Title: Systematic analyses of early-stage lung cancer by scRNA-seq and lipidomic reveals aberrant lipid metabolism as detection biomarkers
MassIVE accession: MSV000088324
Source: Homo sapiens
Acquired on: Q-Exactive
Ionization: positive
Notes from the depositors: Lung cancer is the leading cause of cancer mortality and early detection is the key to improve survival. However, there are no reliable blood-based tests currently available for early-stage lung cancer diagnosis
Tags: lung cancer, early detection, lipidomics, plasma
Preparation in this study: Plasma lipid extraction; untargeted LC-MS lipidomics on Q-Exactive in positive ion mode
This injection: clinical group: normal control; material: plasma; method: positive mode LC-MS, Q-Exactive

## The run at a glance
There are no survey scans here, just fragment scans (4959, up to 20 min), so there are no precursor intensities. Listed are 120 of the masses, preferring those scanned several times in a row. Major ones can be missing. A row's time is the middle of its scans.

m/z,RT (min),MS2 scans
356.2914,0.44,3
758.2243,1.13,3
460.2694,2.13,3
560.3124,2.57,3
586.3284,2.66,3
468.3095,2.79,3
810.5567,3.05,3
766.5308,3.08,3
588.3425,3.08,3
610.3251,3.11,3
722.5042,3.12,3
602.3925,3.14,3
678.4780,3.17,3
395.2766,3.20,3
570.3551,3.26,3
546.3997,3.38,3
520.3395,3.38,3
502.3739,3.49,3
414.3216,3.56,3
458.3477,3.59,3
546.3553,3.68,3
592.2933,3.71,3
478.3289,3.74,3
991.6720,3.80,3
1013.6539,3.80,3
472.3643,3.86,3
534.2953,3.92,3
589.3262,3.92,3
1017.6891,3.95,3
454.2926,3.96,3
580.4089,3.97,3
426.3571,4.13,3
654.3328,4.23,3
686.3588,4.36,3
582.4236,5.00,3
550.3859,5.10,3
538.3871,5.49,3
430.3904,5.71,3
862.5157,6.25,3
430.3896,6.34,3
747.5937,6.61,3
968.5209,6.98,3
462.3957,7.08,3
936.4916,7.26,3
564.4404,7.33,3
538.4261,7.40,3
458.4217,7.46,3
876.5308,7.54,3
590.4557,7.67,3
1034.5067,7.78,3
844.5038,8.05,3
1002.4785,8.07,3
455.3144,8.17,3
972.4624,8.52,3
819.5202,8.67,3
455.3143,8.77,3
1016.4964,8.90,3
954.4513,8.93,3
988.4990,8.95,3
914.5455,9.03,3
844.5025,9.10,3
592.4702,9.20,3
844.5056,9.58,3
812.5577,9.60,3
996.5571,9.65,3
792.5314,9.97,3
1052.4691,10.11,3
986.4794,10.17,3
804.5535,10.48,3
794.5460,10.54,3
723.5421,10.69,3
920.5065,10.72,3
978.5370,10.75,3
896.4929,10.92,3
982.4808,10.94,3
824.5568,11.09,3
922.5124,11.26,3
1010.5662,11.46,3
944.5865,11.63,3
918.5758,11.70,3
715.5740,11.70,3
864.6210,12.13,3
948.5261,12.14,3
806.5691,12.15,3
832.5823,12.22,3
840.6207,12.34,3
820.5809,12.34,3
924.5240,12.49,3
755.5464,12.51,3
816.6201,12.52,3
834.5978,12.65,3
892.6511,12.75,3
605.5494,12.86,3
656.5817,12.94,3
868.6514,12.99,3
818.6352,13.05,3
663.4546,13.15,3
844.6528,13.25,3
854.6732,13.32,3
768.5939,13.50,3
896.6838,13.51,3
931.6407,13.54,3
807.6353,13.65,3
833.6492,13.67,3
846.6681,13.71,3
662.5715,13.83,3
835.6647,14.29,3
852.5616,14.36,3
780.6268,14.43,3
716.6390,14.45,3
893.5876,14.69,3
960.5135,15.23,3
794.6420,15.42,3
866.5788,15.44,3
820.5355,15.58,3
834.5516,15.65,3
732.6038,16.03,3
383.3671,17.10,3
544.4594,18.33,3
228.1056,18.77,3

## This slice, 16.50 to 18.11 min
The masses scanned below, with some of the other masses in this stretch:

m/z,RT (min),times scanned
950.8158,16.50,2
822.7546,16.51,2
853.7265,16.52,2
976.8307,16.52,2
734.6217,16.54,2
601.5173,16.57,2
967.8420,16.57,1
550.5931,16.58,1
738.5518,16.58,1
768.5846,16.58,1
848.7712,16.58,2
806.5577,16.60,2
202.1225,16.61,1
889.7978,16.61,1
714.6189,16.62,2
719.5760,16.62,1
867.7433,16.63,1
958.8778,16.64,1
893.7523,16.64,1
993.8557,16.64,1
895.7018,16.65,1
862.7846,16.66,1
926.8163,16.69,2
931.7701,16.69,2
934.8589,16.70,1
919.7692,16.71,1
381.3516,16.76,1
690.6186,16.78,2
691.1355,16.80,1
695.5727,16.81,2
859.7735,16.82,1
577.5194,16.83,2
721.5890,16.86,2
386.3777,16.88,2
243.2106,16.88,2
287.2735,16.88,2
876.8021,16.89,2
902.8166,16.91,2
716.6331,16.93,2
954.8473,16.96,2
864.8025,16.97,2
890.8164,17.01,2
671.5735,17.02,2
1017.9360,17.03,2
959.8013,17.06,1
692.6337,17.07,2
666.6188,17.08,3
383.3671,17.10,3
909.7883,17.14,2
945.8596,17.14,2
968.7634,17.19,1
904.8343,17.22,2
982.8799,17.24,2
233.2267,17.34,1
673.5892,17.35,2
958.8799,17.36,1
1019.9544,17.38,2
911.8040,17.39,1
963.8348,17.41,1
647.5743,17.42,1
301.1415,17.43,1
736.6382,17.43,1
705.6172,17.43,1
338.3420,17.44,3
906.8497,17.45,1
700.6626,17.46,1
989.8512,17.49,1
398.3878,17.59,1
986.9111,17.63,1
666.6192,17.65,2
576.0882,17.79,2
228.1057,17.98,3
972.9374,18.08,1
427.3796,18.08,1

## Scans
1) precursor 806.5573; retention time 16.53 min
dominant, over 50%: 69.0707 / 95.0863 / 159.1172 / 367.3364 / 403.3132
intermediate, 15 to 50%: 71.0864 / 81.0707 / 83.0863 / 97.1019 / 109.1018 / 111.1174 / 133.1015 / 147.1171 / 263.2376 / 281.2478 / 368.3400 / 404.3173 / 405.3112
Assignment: Small ions: 133.1015 C10H13+, 111.1174 C8H15+, 109.1018 C8H13+, 97.1019 C7H13+, 95.0863 C7H11+, 83.0863 C6H11+, 81.0707 C6H9+, 71.0864 C5H11+, 69.0707 C5H9+. No confident formula. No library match.

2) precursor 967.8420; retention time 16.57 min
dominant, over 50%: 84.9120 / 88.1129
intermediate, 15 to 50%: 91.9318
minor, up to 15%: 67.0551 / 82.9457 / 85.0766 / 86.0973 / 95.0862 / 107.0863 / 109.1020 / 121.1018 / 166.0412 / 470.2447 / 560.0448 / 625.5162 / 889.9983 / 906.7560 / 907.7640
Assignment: Ion formula C61H111N2O6+; adduct and structure open. This ion alone may not settle the call. Much of the strong signal is not assigned to this ion.

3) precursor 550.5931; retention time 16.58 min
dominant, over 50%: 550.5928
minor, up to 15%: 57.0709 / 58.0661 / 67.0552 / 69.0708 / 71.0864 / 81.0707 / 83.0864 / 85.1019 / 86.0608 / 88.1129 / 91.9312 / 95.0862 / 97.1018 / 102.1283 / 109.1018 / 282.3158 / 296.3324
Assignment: Best ion formula, uncertain: C37H76NO+. (p = 0.54).
Peaks: 57.0709 = C4H9+ | 58.0661 = C3H8N+ | 67.0552 = C5H7+ | 69.0708 = C5H9+ | 71.0864 = C5H11+ | 81.0707 = C6H9+ | 83.0864 = C6H11+ | 85.1019 = C6H13+ | 86.0608 = C4H8NO+ | 88.1129 = C5H14N+ | 95.0862 = C7H11+ | 97.1018 = C7H13+ | 102.1283 = C6H16N+ | 109.1018 = C8H13+ | 282.3158 = C19H40N+ | 296.3324 = C20H42N+ | 550.5928 = C37H76NO+ (precursor)
Possible structures for C37H75NO [M+H]+ (probability): heptatriacontanamide, CCCCCCCCCCCCCCCCCCCCCCCCCCCCCCCCCCCCC(N)=O 15% | not listed 85%

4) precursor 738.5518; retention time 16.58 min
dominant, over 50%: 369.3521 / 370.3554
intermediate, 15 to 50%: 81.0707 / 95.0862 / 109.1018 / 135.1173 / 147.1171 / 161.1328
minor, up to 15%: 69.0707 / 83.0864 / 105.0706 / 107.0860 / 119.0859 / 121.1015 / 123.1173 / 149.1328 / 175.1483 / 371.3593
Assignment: Small ions: 149.1328 C11H17+, 147.1171 C11H15+, 135.1173 C10H15+, 123.1173 C9H15+, 121.1015 C9H13+, 119.0859 C9H11+, 109.1018 C8H13+, 107.0860 C8H11+, 105.0706 C8H9+, 95.0862 C7H11+, 83.0864 C6H11+, 81.0707 C6H9+, 69.0707 C5H9+. No confident formula. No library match.

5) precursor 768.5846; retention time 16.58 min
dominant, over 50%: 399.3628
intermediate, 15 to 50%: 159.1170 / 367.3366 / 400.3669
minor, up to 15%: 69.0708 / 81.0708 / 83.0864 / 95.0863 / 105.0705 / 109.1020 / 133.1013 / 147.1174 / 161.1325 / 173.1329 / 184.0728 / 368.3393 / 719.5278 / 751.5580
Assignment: Best ion formula, uncertain: C40H82NO12+. The call may need more than this one scan. (p = 0.50).
Peaks: 69.0708 = C5H9+ | 81.0708 = C6H9+ | 83.0864 = C6H11+ | 95.0863 = C7H11+ | 105.0705 = C8H9+ | 109.1020 = C8H13+ | 133.1013 = C10H13+ | 147.1174 = C11H15+ | 159.1170 = C12H15+ | 161.1325 = C12H17+ | 173.1329 = C13H17+ | 367.3366 = C27H43+ | 399.3628 = C28H47O+ | 751.5580 = C40H79O12+ (NH3 lost)
Possible structures for C40H78O12 [M+NH4]+ (probability): CCCCCCCCCCCC(=O)OCCOCCOCCOCCOCCOCCOCCOCCOCCOC(=O)CCCCCCCCC 20% | not listed 80%

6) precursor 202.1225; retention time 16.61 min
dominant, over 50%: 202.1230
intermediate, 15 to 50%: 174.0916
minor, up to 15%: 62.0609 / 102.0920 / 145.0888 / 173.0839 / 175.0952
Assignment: [M+H]+ of C13H15NO; best candidate, uncertain: 6-ethoxy-2,4-dimethylquinoline, CCOc1ccc2nc(C)cc(C)c2c1. (p = 0.66).
Peaks: 174.0916 = C11H12NO+ (C2H4 lost) | 202.1230 = C13H16NO+ (precursor)
Possible structures for C13H15NO [M+H]+ (probability): 6-ethoxy-2,4-dimethylquinoline, CCOc1ccc2nc(C)cc(C)c2c1 66% | not listed 34%

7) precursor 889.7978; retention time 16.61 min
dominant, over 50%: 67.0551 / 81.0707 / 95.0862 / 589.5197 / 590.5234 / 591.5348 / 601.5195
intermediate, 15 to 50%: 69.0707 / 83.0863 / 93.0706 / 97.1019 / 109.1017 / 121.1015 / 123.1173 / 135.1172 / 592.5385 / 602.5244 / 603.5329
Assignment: Best ion formula, uncertain: C56H106NO6+.

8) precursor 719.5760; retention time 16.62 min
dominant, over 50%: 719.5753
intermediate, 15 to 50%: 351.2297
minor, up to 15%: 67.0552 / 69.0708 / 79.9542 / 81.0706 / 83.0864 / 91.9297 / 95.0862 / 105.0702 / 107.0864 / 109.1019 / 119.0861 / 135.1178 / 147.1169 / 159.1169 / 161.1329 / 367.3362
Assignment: Probably CE 22:6, C49H76O2, as [M+Na]+. (p = 0.80).
Peaks: 67.0552 = C5H7+ | 69.0708 = C5H9+ | 81.0706 = C6H9+ | 83.0864 = C6H11+ | 95.0862 = C7H11+ | 105.0702 = C8H9+ | 107.0864 = C8H11+ | 109.1019 = C8H13+ | 119.0861 = C9H11+ | 135.1178 = C10H15+ | 147.1169 = C11H15+ | 159.1169 = C12H15+ | 161.1329 = C12H17+ | 351.2297 = C22H32NaO2+ | 719.5753 = C49H76NaO2+ (precursor)

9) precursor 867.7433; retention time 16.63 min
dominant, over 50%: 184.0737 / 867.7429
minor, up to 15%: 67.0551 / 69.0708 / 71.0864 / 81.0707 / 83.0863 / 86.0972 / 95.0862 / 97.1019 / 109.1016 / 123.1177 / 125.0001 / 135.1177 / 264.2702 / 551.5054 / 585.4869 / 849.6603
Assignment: Small ions: 135.1177 C10H15+, 123.1177 C9H15+, 109.1016 C8H13+, 97.1019 C7H13+, 95.0862 C7H11+, 86.0972 C5H12N+, 83.0863 C6H11+, 81.0707 C6H9+, 71.0864 C5H11+, 69.0708 C5H9+, 67.0551 C5H7+. No confident formula. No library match.

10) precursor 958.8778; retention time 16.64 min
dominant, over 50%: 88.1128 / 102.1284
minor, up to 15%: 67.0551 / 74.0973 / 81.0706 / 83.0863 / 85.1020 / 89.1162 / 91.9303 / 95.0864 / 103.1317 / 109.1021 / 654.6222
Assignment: Best ion formula, uncertain: C61H116NO6+. This scan alone may not settle the call. (p = 0.82)

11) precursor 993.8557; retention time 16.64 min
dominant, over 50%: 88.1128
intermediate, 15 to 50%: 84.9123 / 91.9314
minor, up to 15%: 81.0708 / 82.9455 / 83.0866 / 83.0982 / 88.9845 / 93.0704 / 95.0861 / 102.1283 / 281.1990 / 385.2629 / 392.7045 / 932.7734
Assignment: Best ion formula, uncertain: C63H113N2O6+. This ion alone may not settle the call. (p = 0.79).
Peaks: 81.0708 = C6H9+ | 83.0866 = C6H11+ | 88.1128 = C5H14N+ | 93.0704 = C7H9+ | 95.0861 = C7H11+ | 102.1283 = C6H16N+ | 281.1990 = C13H29O6+

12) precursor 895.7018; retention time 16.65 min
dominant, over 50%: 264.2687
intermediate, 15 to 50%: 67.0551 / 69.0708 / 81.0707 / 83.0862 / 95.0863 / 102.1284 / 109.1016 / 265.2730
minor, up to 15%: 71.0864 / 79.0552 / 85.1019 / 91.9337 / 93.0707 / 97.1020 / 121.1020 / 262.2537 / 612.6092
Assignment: Small ions: 121.1020 C9H13+, 109.1016 C8H13+, 102.1284 C6H16N+, 97.1020 C7H13+, 95.0863 C7H11+, 93.0707 C7H9+, 85.1019 C6H13+, 83.0862 C6H11+, 81.0707 C6H9+, 79.0552 C6H7+, 71.0864 C5H11+, 69.0708 C5H9+, 67.0551 C5H7+. No confident formula. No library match.

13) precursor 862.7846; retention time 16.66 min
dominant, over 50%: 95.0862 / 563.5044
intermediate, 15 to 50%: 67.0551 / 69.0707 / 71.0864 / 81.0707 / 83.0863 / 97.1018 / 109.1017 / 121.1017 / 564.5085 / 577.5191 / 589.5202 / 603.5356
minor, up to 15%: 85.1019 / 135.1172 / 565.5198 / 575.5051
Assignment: Level 3: TG 51:2 | C54H100O6 | [M+NH4]+. Sum composition; the individual chains are not resolved.
Peaks: 67.0551 = C5H7+ | 69.0707 = C5H9+ | 71.0864 = C5H11+ | 81.0707 = C6H9+ | 83.0863 = C6H11+ | 85.1019 = C6H13+ | 95.0862 = C7H11+ | 97.1018 = C7H13+ | 109.1017 = C8H13+ | 121.1017 = C9H13+ | 135.1172 = C10H15+ | 563.5044 = C36H67O4+ | 565.5198 = C36H69O4+ | 575.5051 = C37H67O4+ | 577.5191 = C37H69O4+ | 589.5202 = C38H69O4+ | 603.5356 = C39H71O4+

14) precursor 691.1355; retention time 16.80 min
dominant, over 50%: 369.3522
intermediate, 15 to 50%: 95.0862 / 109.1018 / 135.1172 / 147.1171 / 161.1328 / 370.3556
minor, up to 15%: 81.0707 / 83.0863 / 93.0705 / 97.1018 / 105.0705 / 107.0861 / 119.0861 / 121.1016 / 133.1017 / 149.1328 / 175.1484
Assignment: Small ions: 149.1328 C11H17+, 135.1172 C10H15+, 133.1017 C10H13+, 121.1016 C9H13+, 119.0861 C9H11+, 109.1018 C8H13+, 107.0861 C8H11+, 105.0705 C8H9+, 97.1018 C7H13+, 95.0862 C7H11+, 93.0705 C7H9+, 83.0863 C6H11+, 81.0707 C6H9+. No confident formula. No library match.

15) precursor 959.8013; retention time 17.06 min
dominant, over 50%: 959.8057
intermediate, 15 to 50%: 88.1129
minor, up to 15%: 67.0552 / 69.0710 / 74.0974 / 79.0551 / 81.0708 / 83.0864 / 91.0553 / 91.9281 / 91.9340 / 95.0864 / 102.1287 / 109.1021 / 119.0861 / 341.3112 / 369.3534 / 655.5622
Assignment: Ion formula C61H108NaO6+; adduct and structure open. This ion alone may not settle the call.

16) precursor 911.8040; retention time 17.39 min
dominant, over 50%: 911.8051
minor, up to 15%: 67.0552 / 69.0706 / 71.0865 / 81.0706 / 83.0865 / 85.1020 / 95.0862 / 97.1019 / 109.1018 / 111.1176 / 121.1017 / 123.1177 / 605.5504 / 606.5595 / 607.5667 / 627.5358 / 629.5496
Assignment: Likely formula C57H108O6 ([M+Na]+, ion C57H108NaO6+). (p = 0.77).
Peaks: 67.0552 = C5H7+ | 69.0706 = C5H9+ | 71.0865 = C5H11+ | 81.0706 = C6H9+ | 83.0865 = C6H11+ | 85.1020 = C6H13+ | 95.0862 = C7H11+ | 97.1019 = C7H13+ | 109.1018 = C8H13+ | 111.1176 = C8H15+ | 121.1017 = C9H13+ | 123.1177 = C9H15+ | 627.5358 = C39H72NaO4+ | 911.8051 = C57H108NaO6+ (precursor)

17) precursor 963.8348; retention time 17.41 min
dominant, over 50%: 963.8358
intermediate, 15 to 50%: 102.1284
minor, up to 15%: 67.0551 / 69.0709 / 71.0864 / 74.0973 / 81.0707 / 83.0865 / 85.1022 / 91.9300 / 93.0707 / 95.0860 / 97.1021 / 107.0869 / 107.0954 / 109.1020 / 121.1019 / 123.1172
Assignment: Best ion formula, uncertain: C61H112NaO6+.

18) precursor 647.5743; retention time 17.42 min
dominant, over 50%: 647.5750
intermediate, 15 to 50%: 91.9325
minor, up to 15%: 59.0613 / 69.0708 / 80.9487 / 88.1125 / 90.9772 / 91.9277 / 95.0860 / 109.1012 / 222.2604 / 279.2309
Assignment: Ion formula C43H76NaO2+; adduct and structure open. This scan alone may not settle the call.

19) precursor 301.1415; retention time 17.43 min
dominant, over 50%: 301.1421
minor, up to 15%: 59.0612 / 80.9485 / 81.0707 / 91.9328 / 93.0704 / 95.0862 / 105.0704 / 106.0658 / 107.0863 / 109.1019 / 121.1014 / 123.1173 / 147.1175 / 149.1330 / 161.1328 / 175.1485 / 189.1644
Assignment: Best ion formula, uncertain: C13H21N2O6+. The call may need more than this one scan. (p = 0.69).
Peaks: 59.0612 = C2H7N2+ | 81.0707 = C6H9+ | 93.0704 = C7H9+ | 95.0862 = C7H11+ | 105.0704 = C8H9+ (C5H12N2O6 lost) | 106.0658 = C7H8N+ (C6H13NO6 lost) | 107.0863 = C8H11+ (C5H10N2O6 lost) | 109.1019 = C8H13+ (C5H8N2O6 lost) | 121.1014 = C9H13+ (C4H8N2O6 lost) | 123.1173 = C9H15+ (C4H6N2O6 lost) | 147.1175 = C11H15+ (C2H6N2O6 lost) | 149.1330 = C11H17+ (C2H4N2O6 lost) | 161.1328 = C12H17+ (CH4N2O6 lost) | 301.1421 = C13H21N2O6+ (precursor)

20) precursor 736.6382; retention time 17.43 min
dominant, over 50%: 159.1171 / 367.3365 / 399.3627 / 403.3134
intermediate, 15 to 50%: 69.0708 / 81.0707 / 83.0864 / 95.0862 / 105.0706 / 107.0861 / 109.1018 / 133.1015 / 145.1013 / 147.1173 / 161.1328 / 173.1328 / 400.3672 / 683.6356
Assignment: Small ions: 147.1173 C11H15+, 133.1015 C10H13+, 109.1018 C8H13+, 107.0861 C8H11+, 105.0706 C8H9+, 95.0862 C7H11+, 83.0864 C6H11+, 81.0707 C6H9+, 69.0708 C5H9+. No confident formula. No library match.

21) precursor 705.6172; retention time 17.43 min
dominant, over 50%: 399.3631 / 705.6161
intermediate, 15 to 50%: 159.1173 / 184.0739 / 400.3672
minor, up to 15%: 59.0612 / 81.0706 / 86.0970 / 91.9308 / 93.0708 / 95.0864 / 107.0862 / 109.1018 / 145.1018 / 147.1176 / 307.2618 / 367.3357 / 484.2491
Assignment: Best ion formula, uncertain: C46H82NaO3+. (p = 0.58).
Peaks: 81.0706 = C6H9+ | 95.0864 = C7H11+ | 159.1173 = C12H15+ | 705.6161 = C46H82NaO3+ (precursor)

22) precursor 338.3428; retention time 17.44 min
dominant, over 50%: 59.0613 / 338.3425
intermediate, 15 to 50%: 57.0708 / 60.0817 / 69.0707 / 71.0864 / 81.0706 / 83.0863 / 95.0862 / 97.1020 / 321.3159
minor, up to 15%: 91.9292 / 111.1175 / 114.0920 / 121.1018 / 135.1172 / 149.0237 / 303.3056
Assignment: Likely formula C22H43NO ([M+H]+, ion C22H44NO+). (p = 0.80).
Peaks: 57.0708 = C4H9+ | 60.0817 = C3H10N+ | 69.0707 = C5H9+ | 71.0864 = C5H11+ | 81.0706 = C6H9+ | 83.0863 = C6H11+ | 95.0862 = C7H11+ | 97.1020 = C7H13+ | 111.1175 = C8H15+ | 114.0920 = C6H12NO+ | 121.1018 = C9H13+ | 135.1172 = C10H15+ | 303.3056 = C22H39+ (H2O + NH3 lost) | 321.3159 = C22H41O+ (NH3 lost) | 338.3425 = C22H44NO+ (precursor)

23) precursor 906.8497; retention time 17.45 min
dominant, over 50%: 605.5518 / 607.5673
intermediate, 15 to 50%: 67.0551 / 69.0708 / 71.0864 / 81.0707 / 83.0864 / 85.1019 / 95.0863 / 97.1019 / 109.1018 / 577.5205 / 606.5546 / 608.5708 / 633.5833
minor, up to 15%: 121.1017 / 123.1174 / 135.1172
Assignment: Elutes with scan 16, and the two masses fit one molecule, C57H108O6, as [M+Na]+ there and [M+NH4]+ here. triacylglycerol; TG 54:1; C57H108O6; [M+NH4]+. Only the total of carbons and double bonds is known.
Peaks: 67.0551 = C5H7+ | 69.0708 = C5H9+ | 71.0864 = C5H11+ | 81.0707 = C6H9+ | 83.0864 = C6H11+ | 85.1019 = C6H13+ | 95.0863 = C7H11+ | 97.1019 = C7H13+ | 109.1018 = C8H13+ | 121.1017 = C9H13+ | 123.1174 = C9H15+ | 135.1172 = C10H15+ | 577.5205 = C37H69O4+ | 605.5518 = C39H73O4+ | 607.5673 = C39H75O4+ | 633.5833 = C41H77O4+

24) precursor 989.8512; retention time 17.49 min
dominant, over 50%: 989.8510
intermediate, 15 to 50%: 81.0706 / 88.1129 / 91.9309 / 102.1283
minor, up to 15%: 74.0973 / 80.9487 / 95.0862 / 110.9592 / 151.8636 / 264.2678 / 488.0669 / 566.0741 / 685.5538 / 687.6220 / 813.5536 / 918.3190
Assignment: Ion formula C63H114NaO6+; adduct and structure open. This scan alone may not settle the call.

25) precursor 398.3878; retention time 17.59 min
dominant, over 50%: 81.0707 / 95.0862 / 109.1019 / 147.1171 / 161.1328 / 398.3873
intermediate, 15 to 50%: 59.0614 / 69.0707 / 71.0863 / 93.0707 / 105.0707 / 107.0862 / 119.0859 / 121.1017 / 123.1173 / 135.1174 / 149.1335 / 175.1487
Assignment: Small ions: 149.1335 C11H17+, 135.1174 C10H15+, 123.1173 C9H15+, 121.1017 C9H13+, 119.0859 C9H11+, 109.1019 C8H13+, 107.0862 C8H11+, 105.0707 C8H9+, 95.0862 C7H11+, 93.0707 C7H9+, 81.0707 C6H9+, 71.0863 C5H11+, 69.0707 C5H9+, 59.0614 C2H7N2+. No confident formula. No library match.

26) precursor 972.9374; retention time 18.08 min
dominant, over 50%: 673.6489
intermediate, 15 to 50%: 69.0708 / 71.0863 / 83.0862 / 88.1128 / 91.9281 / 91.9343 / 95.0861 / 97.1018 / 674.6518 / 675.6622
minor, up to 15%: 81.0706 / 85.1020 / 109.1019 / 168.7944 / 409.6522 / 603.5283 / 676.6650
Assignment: Best ion formula, uncertain: C63H122NO5+. This ion alone may not settle the call. (p = 0.51).
Peaks: 69.0708 = C5H9+ | 71.0863 = C5H11+ | 81.0706 = C6H9+ | 83.0862 = C6H11+ | 85.1020 = C6H13+ | 88.1128 = C5H14N+ | 95.0861 = C7H11+ | 97.1018 = C7H13+ | 109.1019 = C8H13+ | 673.6489 = C45H85O3+

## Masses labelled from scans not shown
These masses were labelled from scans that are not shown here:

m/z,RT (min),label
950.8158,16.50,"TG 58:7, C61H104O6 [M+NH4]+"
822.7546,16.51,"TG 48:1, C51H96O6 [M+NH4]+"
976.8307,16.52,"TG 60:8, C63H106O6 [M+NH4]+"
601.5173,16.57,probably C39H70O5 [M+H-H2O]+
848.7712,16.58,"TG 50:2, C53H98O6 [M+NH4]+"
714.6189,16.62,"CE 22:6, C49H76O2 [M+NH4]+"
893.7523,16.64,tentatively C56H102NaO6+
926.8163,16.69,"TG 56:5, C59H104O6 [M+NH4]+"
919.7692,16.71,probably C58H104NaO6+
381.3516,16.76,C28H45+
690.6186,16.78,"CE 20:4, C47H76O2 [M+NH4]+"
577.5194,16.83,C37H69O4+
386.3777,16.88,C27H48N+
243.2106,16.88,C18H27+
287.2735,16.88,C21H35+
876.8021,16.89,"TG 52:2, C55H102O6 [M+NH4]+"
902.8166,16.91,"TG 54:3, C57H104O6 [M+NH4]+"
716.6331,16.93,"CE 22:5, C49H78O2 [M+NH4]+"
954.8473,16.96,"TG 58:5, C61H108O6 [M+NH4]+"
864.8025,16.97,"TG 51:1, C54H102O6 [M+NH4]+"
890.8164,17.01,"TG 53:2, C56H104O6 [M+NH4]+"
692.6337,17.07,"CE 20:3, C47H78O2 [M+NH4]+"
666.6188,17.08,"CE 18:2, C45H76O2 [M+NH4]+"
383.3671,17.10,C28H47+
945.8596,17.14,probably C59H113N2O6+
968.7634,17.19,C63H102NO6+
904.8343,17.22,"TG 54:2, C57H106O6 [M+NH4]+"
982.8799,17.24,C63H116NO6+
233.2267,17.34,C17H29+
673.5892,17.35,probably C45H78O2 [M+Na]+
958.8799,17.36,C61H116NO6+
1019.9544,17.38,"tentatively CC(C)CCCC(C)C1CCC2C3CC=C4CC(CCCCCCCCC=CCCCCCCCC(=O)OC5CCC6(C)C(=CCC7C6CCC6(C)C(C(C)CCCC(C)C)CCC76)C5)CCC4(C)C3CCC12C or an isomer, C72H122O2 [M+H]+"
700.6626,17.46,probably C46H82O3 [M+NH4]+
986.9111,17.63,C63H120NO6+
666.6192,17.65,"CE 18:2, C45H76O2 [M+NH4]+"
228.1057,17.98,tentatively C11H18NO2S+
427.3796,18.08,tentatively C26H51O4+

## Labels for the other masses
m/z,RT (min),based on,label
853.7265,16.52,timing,probably [M+Na]+ of the molecule that gives 848.7712 (TG 50:2)
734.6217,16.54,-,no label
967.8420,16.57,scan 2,probably C61H111N2O6+ (the spectrum may be mixed)
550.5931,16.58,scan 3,tentatively C37H76NO+
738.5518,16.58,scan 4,no label
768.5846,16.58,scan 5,tentatively C40H82NO12+
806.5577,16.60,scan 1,no label
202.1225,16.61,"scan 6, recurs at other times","tentatively 6-ethoxy-2,4-dimethylquinoline, C13H15NO [M+H]+ (perhaps background, or a peak's tail)"
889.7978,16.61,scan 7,perhaps an isotope peak of C56H106NO6+
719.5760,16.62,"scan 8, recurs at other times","likely CE 22:6, C49H76O2 [M+Na]+ (perhaps background, or a peak's tail)"
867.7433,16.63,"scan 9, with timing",probably [M+Na]+ of the molecule that gives 862.7846 (TG 51:2)
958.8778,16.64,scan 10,tentatively C61H116NO6+
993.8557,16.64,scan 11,tentatively C63H113N2O6+
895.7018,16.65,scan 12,no label
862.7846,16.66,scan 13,"TG 51:2, C54H100O6 [M+NH4]+"
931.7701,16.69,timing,probably [M+Na]+ of the molecule that gives 926.8163 (TG 56:5)
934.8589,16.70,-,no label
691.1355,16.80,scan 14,no label
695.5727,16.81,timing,probably [M+Na]+ of the molecule that gives 690.6186 (CE 20:4)
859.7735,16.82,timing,probably [M+H]+ of the molecule that gives 876.8021 (TG 52:2)
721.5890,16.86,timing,probably [M+Na]+ of the molecule that gives 716.6331 (CE 22:5)
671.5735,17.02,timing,probably [M+Na]+ of the molecule that gives 666.6188 (CE 18:2)
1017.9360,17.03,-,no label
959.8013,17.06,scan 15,probably C61H108NaO6+
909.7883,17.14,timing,probably [M+Na]+ of the molecule that gives 904.8343 (TG 54:2)
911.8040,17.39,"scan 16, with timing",probably [M+Na]+ of the molecule that gives 906.8497 (TG 54:1)
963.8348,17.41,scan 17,tentatively C61H112NaO6+
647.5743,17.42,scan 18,probably C43H76NaO2+
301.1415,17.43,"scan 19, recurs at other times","tentatively C13H21N2O6+ (perhaps background, or a peak's tail)"
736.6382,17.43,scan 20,no label
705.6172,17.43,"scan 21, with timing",probably [M+Na]+ of the molecule that gives 700.6626 (C46H82O3)
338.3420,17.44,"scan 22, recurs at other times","probably C22H43NO [M+H]+ (perhaps background, or a peak's tail)"
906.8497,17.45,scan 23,"TG 54:1, C57H108O6 [M+NH4]+"
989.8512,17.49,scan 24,probably C63H114NaO6+
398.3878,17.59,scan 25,no label
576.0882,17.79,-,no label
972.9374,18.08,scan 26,tentatively C63H122NO5+

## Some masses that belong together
- At 16.58 min, 2 masses probably come from one molecule, TG 50:2 (C53H98O6): 848.7712 [M+NH4]+ and 853.7265 [M+Na]+.
- At 16.66 min, 2 masses probably come from one molecule, TG 51:2 (C54H100O6): 862.7846 [M+NH4]+ and 867.7433 [M+Na]+.
- At 16.69 min, 2 masses probably come from one molecule, TG 56:5 (C59H104O6): 926.8163 [M+NH4]+ and 931.7701 [M+Na]+.
- At 16.78 min, 2 masses probably come from one molecule, CE 20:4 (C47H76O2): 690.6186 [M+NH4]+ and 695.5727 [M+Na]+.
- At 16.89 min, 2 masses probably come from one molecule, TG 52:2 (C55H102O6): 876.8021 [M+NH4]+ and 859.7735 [M+H]+.
- At 16.93 min, 2 masses probably come from one molecule, CE 22:5 (C49H78O2): 716.6331 [M+NH4]+ and 721.5890 [M+Na]+.
- At 17.08 min, 2 masses probably come from one molecule, CE 18:2 (C45H76O2): 666.6188 [M+NH4]+ and 671.5735 [M+Na]+.
- At 17.22 min, 2 masses probably come from one molecule, TG 54:2 (C57H106O6): 904.8343 [M+NH4]+ and 909.7883 [M+Na]+.
- At 17.45 min, 2 masses probably come from one molecule, TG 54:1 (C57H108O6): 906.8497 [M+NH4]+ and 911.8040 [M+Na]+.
- At 17.46 min, 2 masses probably come from one molecule, C46H82O3: 700.6626 [M+NH4]+ and 705.6172 [M+Na]+.